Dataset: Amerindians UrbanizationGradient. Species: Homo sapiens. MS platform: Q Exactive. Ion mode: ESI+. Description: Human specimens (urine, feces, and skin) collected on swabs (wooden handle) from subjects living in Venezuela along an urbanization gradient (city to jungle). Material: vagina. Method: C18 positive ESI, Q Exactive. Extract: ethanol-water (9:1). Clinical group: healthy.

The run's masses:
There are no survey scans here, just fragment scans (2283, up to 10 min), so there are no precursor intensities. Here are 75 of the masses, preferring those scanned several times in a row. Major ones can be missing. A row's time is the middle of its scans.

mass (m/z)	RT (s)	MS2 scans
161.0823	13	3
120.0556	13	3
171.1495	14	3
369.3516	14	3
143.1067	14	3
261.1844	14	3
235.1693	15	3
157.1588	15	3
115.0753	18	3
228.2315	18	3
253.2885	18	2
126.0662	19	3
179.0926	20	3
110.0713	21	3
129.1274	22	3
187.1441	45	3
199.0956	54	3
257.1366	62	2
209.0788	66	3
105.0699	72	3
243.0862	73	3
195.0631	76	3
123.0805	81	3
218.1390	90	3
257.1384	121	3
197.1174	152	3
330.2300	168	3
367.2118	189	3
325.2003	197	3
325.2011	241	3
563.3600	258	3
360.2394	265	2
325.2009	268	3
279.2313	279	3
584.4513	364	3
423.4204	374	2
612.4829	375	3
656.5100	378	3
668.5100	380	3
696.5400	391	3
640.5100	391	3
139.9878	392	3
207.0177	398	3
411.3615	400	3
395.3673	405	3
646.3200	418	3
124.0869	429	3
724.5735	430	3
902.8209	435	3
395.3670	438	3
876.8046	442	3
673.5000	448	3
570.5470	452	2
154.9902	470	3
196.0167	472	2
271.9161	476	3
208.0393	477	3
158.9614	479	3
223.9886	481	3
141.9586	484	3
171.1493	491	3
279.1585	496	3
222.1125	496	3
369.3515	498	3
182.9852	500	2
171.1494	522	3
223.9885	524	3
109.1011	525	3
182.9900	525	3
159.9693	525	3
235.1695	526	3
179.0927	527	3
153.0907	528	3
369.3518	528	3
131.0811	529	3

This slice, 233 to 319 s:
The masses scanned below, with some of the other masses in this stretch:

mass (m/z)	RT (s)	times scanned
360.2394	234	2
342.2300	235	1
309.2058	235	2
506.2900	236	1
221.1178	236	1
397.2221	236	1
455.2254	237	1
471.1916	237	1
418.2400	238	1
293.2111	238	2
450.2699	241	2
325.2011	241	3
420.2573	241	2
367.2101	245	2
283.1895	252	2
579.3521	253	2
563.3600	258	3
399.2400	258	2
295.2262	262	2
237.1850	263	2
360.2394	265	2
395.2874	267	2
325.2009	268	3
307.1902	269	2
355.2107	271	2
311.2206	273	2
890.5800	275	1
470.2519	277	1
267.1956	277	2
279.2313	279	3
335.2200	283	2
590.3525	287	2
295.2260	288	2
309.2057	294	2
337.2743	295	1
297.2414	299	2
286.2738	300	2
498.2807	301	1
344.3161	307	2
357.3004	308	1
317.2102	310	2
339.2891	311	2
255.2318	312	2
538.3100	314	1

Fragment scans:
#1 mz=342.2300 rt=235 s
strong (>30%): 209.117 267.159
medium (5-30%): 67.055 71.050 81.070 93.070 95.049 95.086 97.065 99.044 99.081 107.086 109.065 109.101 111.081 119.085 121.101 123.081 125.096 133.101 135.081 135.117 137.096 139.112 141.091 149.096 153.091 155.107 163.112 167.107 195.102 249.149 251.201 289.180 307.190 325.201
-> Fragments with one fitting formula: 163.112 C11H15O+, 139.112 C9H15O+, 135.117 C10H15+, 135.081 C9H11O+, 119.085 C9H11+, 111.081 C7H11O+, 109.101 C8H13+, 109.065 C7H9O+, 107.086 C8H11+, 99.081 C6H11O+, 99.044 C5H7O2+, 97.065 C6H9O+, 95.086 C7H11+, 95.049 C6H7O+, 93.070 C7H9+, 81.070 C6H9+, 71.050 C4H7O+, 67.055 C5H7+.

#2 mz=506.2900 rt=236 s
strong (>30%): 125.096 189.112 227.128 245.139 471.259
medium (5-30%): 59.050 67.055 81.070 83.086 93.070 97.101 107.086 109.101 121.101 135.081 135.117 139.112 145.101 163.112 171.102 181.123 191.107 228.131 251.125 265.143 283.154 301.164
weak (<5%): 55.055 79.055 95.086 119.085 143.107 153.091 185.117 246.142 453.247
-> Fragments with one fitting formula: 171.102 C9H15O3+, 163.112 C11H15O+, 145.101 C11H13+, 139.112 C9H15O+, 135.117 C10H15+, 135.081 C9H11O+, 109.101 C8H13+, 107.086 C8H11+, 97.101 C7H13+, 93.070 C7H9+, 83.086 C6H11+, 81.070 C6H9+, 67.055 C5H7+, 59.050 C3H7O+.

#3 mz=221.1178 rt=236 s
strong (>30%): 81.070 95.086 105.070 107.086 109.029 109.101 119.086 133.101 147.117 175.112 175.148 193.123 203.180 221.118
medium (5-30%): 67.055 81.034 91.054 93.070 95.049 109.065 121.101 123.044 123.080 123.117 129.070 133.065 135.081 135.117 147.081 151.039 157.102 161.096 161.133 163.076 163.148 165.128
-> Ion formula C13H17O3+; adduct and structure open.
Ranked candidates for C13H18O4 [M+H-H2O]+:
- 8-(5-formylfuran-2-yl)octanoic acid, O=Cc1ccc(CCCCCCCC(=O)O)o1: 37%
- something else: 63%
Assigned peaks:
- m/z 67.055 C5H7+
- m/z 81.034 C5H5O+
- m/z 81.070 C6H9+
- m/z 91.054 C7H7+
- m/z 93.070 C7H9+
- m/z 95.049 C6H7O+
- m/z 95.086 C7H11+
- m/z 105.070 C8H9+
- m/z 107.086 C8H11+
- m/z 109.029 C6H5O2+
- m/z 109.065 C7H9O+
- m/z 109.101 C8H13+
- m/z 119.086 C9H11+
- m/z 123.044 C7H7O2+
- m/z 123.117 C9H15+
- m/z 129.070 C10H9+
- m/z 133.065 C9H9O+
- m/z 135.081 C9H11O+
- m/z 135.117 C10H15+
- m/z 147.081 C10H11O+
- m/z 147.117 C11H15+
- m/z 151.039 C8H7O3+
- m/z 157.102 C12H13+
- m/z 161.096 C11H13O+
- m/z 163.076 C10H11O2+
- m/z 165.128 C11H17O+
- m/z 175.112 C12H15O+
- m/z 193.123 C12H17O2+
- m/z 221.118 precursor

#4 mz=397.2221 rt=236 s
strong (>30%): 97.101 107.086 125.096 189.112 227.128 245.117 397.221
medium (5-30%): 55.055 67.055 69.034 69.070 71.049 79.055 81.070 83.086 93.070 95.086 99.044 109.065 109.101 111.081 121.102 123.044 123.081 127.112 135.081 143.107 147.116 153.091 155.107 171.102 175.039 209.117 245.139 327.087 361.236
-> Ion formula C21H33O7+; adduct and structure open. Another ion of the same compound would help confirm this.
Assigned peaks:
- m/z 55.055 C4H7+
- m/z 67.055 C5H7+
- m/z 69.034 C4H5O+
- m/z 69.070 C5H9+
- m/z 71.049 C4H7O+
- m/z 79.055 C6H7+
- m/z 81.070 C6H9+
- m/z 83.086 C6H11+
- m/z 93.070 C7H9+
- m/z 95.086 C7H11+
- m/z 97.101 C7H13+
- m/z 99.044 C5H7O2+
- m/z 107.086 C8H11+
- m/z 109.065 C7H9O+
- m/z 109.101 C8H13+
- m/z 111.081 C7H11O+
- m/z 123.044 C7H7O2+
- m/z 127.112 C8H15O+
- m/z 135.081 C9H11O+
- m/z 143.107 C8H15O2+
- m/z 147.116 C11H15+
- m/z 153.091 C9H13O2+
- m/z 155.107 C9H15O2+
- m/z 171.102 C9H15O3+
- m/z 175.039 C10H7O3+
- m/z 189.112 C9H17O4+
- m/z 209.117 C12H17O3+
- m/z 227.128 C12H19O4+
- m/z 245.139 C12H21O5+
- m/z 397.221 precursor

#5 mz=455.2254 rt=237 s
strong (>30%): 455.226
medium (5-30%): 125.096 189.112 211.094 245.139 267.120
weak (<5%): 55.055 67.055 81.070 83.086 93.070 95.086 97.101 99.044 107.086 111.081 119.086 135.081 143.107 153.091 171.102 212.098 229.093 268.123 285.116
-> Tentative composition C21H36NaO9+.
Assigned peaks:
- m/z 83.086 C6H11+
- m/z 97.101 C7H13+
- m/z 107.086 C8H11+
- m/z 171.102 C9H15O3+
- m/z 189.112 C9H17O4+
- m/z 211.094 C9H16NaO4+
- m/z 245.139 C12H21O5+
- m/z 267.120 C12H20NaO5+
- m/z 455.226 precursor

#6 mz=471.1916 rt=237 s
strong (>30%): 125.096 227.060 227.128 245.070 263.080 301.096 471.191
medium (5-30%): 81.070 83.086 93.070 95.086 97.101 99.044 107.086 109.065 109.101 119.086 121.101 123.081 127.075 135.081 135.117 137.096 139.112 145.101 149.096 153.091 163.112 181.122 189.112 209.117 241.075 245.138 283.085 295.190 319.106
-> Fragments with one fitting formula: 163.112 C11H15O+, 149.096 C10H13O+, 145.101 C11H13+, 139.112 C9H15O+, 135.117 C10H15+, 135.081 C9H11O+, 127.075 C7H11O2+, 119.086 C9H11+, 109.101 C8H13+, 109.065 C7H9O+, 107.086 C8H11+, 99.044 C5H7O2+, 97.101 C7H13+, 95.086 C7H11+, 93.070 C7H9+, 83.086 C6H11+, 81.070 C6H9+.

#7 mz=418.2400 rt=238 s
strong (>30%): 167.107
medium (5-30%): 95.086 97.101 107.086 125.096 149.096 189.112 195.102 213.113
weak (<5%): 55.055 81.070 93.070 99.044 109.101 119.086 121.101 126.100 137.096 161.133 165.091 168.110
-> Fragments with one fitting formula: 149.096 C10H13O+, 107.086 C8H11+, 97.101 C7H13+, 95.086 C7H11+.

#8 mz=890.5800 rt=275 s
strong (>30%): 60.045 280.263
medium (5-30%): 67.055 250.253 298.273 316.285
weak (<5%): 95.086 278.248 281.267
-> Fragments with one fitting formula: 67.055 C5H7+, 60.045 C2H6NO+.

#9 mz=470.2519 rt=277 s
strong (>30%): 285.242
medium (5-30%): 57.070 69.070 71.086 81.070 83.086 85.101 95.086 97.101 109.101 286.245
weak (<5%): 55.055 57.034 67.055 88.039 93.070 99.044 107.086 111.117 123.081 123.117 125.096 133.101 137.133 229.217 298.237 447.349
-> Ion formula C20H41NO9P+; adduct and structure open. Class: Glycerophospholipids.
Assigned peaks:
- m/z 57.034 C3H5O+
- m/z 57.070 C4H9+
- m/z 69.070 C5H9+
- m/z 71.086 C5H11+
- m/z 81.070 C6H9+
- m/z 83.086 C6H11+
- m/z 85.101 C6H13+
- m/z 88.039 C3H6NO2+
- m/z 95.086 C7H11+
- m/z 97.101 C7H13+
- m/z 109.101 C8H13+
- m/z 111.117 C8H15+
- m/z 123.117 C9H15+
- m/z 137.133 C10H17+
- m/z 285.242 C17H33O3+

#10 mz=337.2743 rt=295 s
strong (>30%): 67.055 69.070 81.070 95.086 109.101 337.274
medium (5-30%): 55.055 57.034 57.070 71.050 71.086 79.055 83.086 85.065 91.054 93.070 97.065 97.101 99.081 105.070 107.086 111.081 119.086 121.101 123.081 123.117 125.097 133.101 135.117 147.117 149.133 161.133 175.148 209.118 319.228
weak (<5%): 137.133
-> Ion formula C21H37O3+; adduct and structure open.
Assigned peaks:
- m/z 55.055 C4H7+
- m/z 57.034 C3H5O+
- m/z 57.070 C4H9+
- m/z 67.055 C5H7+
- m/z 69.070 C5H9+
- m/z 71.050 C4H7O+
- m/z 71.086 C5H11+
- m/z 79.055 C6H7+
- m/z 81.070 C6H9+
- m/z 83.086 C6H11+
- m/z 85.065 C5H9O+
- m/z 91.054 C7H7+
- m/z 93.070 C7H9+
- m/z 95.086 C7H11+
- m/z 97.065 C6H9O+
- m/z 97.101 C7H13+
- m/z 99.081 C6H11O+
- m/z 105.070 C8H9+
- m/z 107.086 C8H11+
- m/z 109.101 C8H13+
- m/z 111.081 C7H11O+
- m/z 119.086 C9H11+
- m/z 123.117 C9H15+
- m/z 135.117 C10H15+
- m/z 137.133 C10H17+
- m/z 147.117 C11H15+
- m/z 149.133 C11H17+
- m/z 161.133 C12H17+
- m/z 175.148 C13H19+
- m/z 209.118 C12H17O3+
- m/z 337.274 precursor

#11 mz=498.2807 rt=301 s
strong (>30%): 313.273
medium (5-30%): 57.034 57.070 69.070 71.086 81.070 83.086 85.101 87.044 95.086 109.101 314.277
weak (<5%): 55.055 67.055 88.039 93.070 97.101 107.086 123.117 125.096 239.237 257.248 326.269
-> Ion formula C22H45NO9P+; adduct and structure open. Class: Glycerophospholipids.
Assigned peaks:
- m/z 57.034 C3H5O+
- m/z 57.070 C4H9+
- m/z 69.070 C5H9+
- m/z 71.086 C5H11+
- m/z 81.070 C6H9+
- m/z 83.086 C6H11+
- m/z 85.101 C6H13+
- m/z 87.044 C4H7O2+
- m/z 88.039 C3H6NO2+
- m/z 95.086 C7H11+
- m/z 97.101 C7H13+
- m/z 109.101 C8H13+
- m/z 313.273 C19H37O3+

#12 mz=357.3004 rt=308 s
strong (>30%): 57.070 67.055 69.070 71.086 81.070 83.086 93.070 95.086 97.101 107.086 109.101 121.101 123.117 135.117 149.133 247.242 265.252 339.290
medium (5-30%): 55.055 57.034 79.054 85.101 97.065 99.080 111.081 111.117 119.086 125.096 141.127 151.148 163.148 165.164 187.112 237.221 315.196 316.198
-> Ion formula C21H41O4+; adduct and structure open. Class: Glycerolipids.
Assigned peaks:
- m/z 55.055 C4H7+
- m/z 57.034 C3H5O+
- m/z 57.070 C4H9+
- m/z 67.055 C5H7+
- m/z 69.070 C5H9+
- m/z 71.086 C5H11+
- m/z 79.054 C6H7+
- m/z 81.070 C6H9+
- m/z 83.086 C6H11+
- m/z 85.101 C6H13+
- m/z 93.070 C7H9+
- m/z 95.086 C7H11+
- m/z 97.065 C6H9O+
- m/z 97.101 C7H13+
- m/z 99.080 C6H11O+
- m/z 107.086 C8H11+
- m/z 109.101 C8H13+
- m/z 111.081 C7H11O+
- m/z 111.117 C8H15+
- m/z 119.086 C9H11+
- m/z 123.117 C9H15+
- m/z 135.117 C10H15+
- m/z 141.127 C9H17O+
- m/z 149.133 C11H17+
- m/z 151.148 C11H19+
- m/z 163.148 C12H19+
- m/z 165.164 C12H21+
- m/z 237.221 C16H29O+
- m/z 247.242 C18H31+
- m/z 265.252 C18H33O+
- m/z 339.290 C21H39O3+

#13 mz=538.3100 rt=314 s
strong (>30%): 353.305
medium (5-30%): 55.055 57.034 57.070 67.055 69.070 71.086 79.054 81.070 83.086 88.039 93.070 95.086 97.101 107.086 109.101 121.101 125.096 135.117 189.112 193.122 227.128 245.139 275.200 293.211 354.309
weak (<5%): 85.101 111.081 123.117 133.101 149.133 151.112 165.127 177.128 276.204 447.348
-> Ion formula C25H49NO9P+; adduct and structure open. Class: Glycerophospholipids.
Assigned peaks:
- m/z 55.055 C4H7+
- m/z 57.034 C3H5O+
- m/z 57.070 C4H9+
- m/z 67.055 C5H7+
- m/z 69.070 C5H9+
- m/z 71.086 C5H11+
- m/z 79.054 C6H7+
- m/z 81.070 C6H9+
- m/z 83.086 C6H11+
- m/z 88.039 C3H6NO2+
- m/z 93.070 C7H9+
- m/z 95.086 C7H11+
- m/z 97.101 C7H13+
- m/z 107.086 C8H11+
- m/z 109.101 C8H13+
- m/z 111.081 C7H11O+
- m/z 123.117 C9H15+
- m/z 135.117 C10H15+
- m/z 149.133 C11H17+
- m/z 151.112 C10H15O+
- m/z 177.128 C12H17O+
- m/z 189.112 C9H17O4+
- m/z 193.122 C12H17O2+
- m/z 227.128 C12H19O4+
- m/z 245.139 C12H21O5+
- m/z 275.200 C18H27O2+
- m/z 293.211 C18H29O3+
- m/z 353.305 C22H41O3+

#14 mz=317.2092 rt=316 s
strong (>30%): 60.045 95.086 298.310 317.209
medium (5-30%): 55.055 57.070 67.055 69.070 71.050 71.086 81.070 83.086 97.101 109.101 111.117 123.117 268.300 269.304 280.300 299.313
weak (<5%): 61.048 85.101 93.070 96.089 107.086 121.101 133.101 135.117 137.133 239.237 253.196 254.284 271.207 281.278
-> Tentative composition C18H30NaO3+.

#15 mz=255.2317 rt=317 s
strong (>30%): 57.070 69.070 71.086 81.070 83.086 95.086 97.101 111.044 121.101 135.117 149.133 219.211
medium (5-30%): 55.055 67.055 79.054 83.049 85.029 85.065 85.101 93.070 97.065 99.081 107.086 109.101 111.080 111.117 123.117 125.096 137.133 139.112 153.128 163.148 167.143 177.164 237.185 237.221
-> Ion formula C16H31O2+; adduct and structure open. Class: Fatty Acyls.
Assigned peaks:
- m/z 55.055 C4H7+
- m/z 57.070 C4H9+
- m/z 67.055 C5H7+
- m/z 69.070 C5H9+
- m/z 71.086 C5H11+
- m/z 79.054 C6H7+
- m/z 81.070 C6H9+
- m/z 83.049 C5H7O+
- m/z 83.086 C6H11+
- m/z 85.029 C4H5O2+
- m/z 85.065 C5H9O+
- m/z 85.101 C6H13+
- m/z 93.070 C7H9+
- m/z 95.086 C7H11+
- m/z 97.065 C6H9O+
- m/z 97.101 C7H13+
- m/z 99.081 C6H11O+
- m/z 107.086 C8H11+
- m/z 109.101 C8H13+
- m/z 111.080 C7H11O+
- m/z 111.117 C8H15+
- m/z 123.117 C9H15+
- m/z 135.117 C10H15+
- m/z 137.133 C10H17+
- m/z 139.112 C9H15O+
- m/z 153.128 C10H17O+
- m/z 167.143 C11H19O+
- m/z 177.164 C13H21+
- m/z 219.211 C16H27+
- m/z 237.221 C16H29O+

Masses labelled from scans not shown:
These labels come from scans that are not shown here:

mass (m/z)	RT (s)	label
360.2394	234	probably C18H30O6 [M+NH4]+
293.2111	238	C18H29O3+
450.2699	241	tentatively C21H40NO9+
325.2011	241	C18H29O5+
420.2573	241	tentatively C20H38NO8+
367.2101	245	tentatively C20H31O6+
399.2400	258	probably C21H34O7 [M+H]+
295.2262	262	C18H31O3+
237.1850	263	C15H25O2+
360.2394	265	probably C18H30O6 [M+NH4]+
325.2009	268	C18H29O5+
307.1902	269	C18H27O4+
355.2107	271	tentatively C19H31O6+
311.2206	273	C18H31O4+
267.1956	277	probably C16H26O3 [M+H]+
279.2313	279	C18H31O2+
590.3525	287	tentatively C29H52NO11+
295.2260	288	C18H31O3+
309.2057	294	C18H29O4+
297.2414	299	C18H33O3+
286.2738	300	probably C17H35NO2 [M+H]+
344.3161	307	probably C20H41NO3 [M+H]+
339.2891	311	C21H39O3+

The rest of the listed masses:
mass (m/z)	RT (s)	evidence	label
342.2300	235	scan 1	unknown
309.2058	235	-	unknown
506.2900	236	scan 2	unknown
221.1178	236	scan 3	C13H17O3+
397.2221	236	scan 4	probably C21H33O7+
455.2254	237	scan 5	tentatively C21H36NaO9+
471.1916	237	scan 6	unknown
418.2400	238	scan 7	unknown
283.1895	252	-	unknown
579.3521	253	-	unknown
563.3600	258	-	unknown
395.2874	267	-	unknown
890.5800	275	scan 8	unknown
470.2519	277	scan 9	C20H41NO9P+
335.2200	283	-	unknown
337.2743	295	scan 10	C21H37O3+
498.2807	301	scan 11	C22H45NO9P+
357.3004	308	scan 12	C21H41O4+
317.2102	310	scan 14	tentatively C18H30NaO3+
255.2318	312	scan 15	C16H31O2+
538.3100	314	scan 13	C25H49NO9P+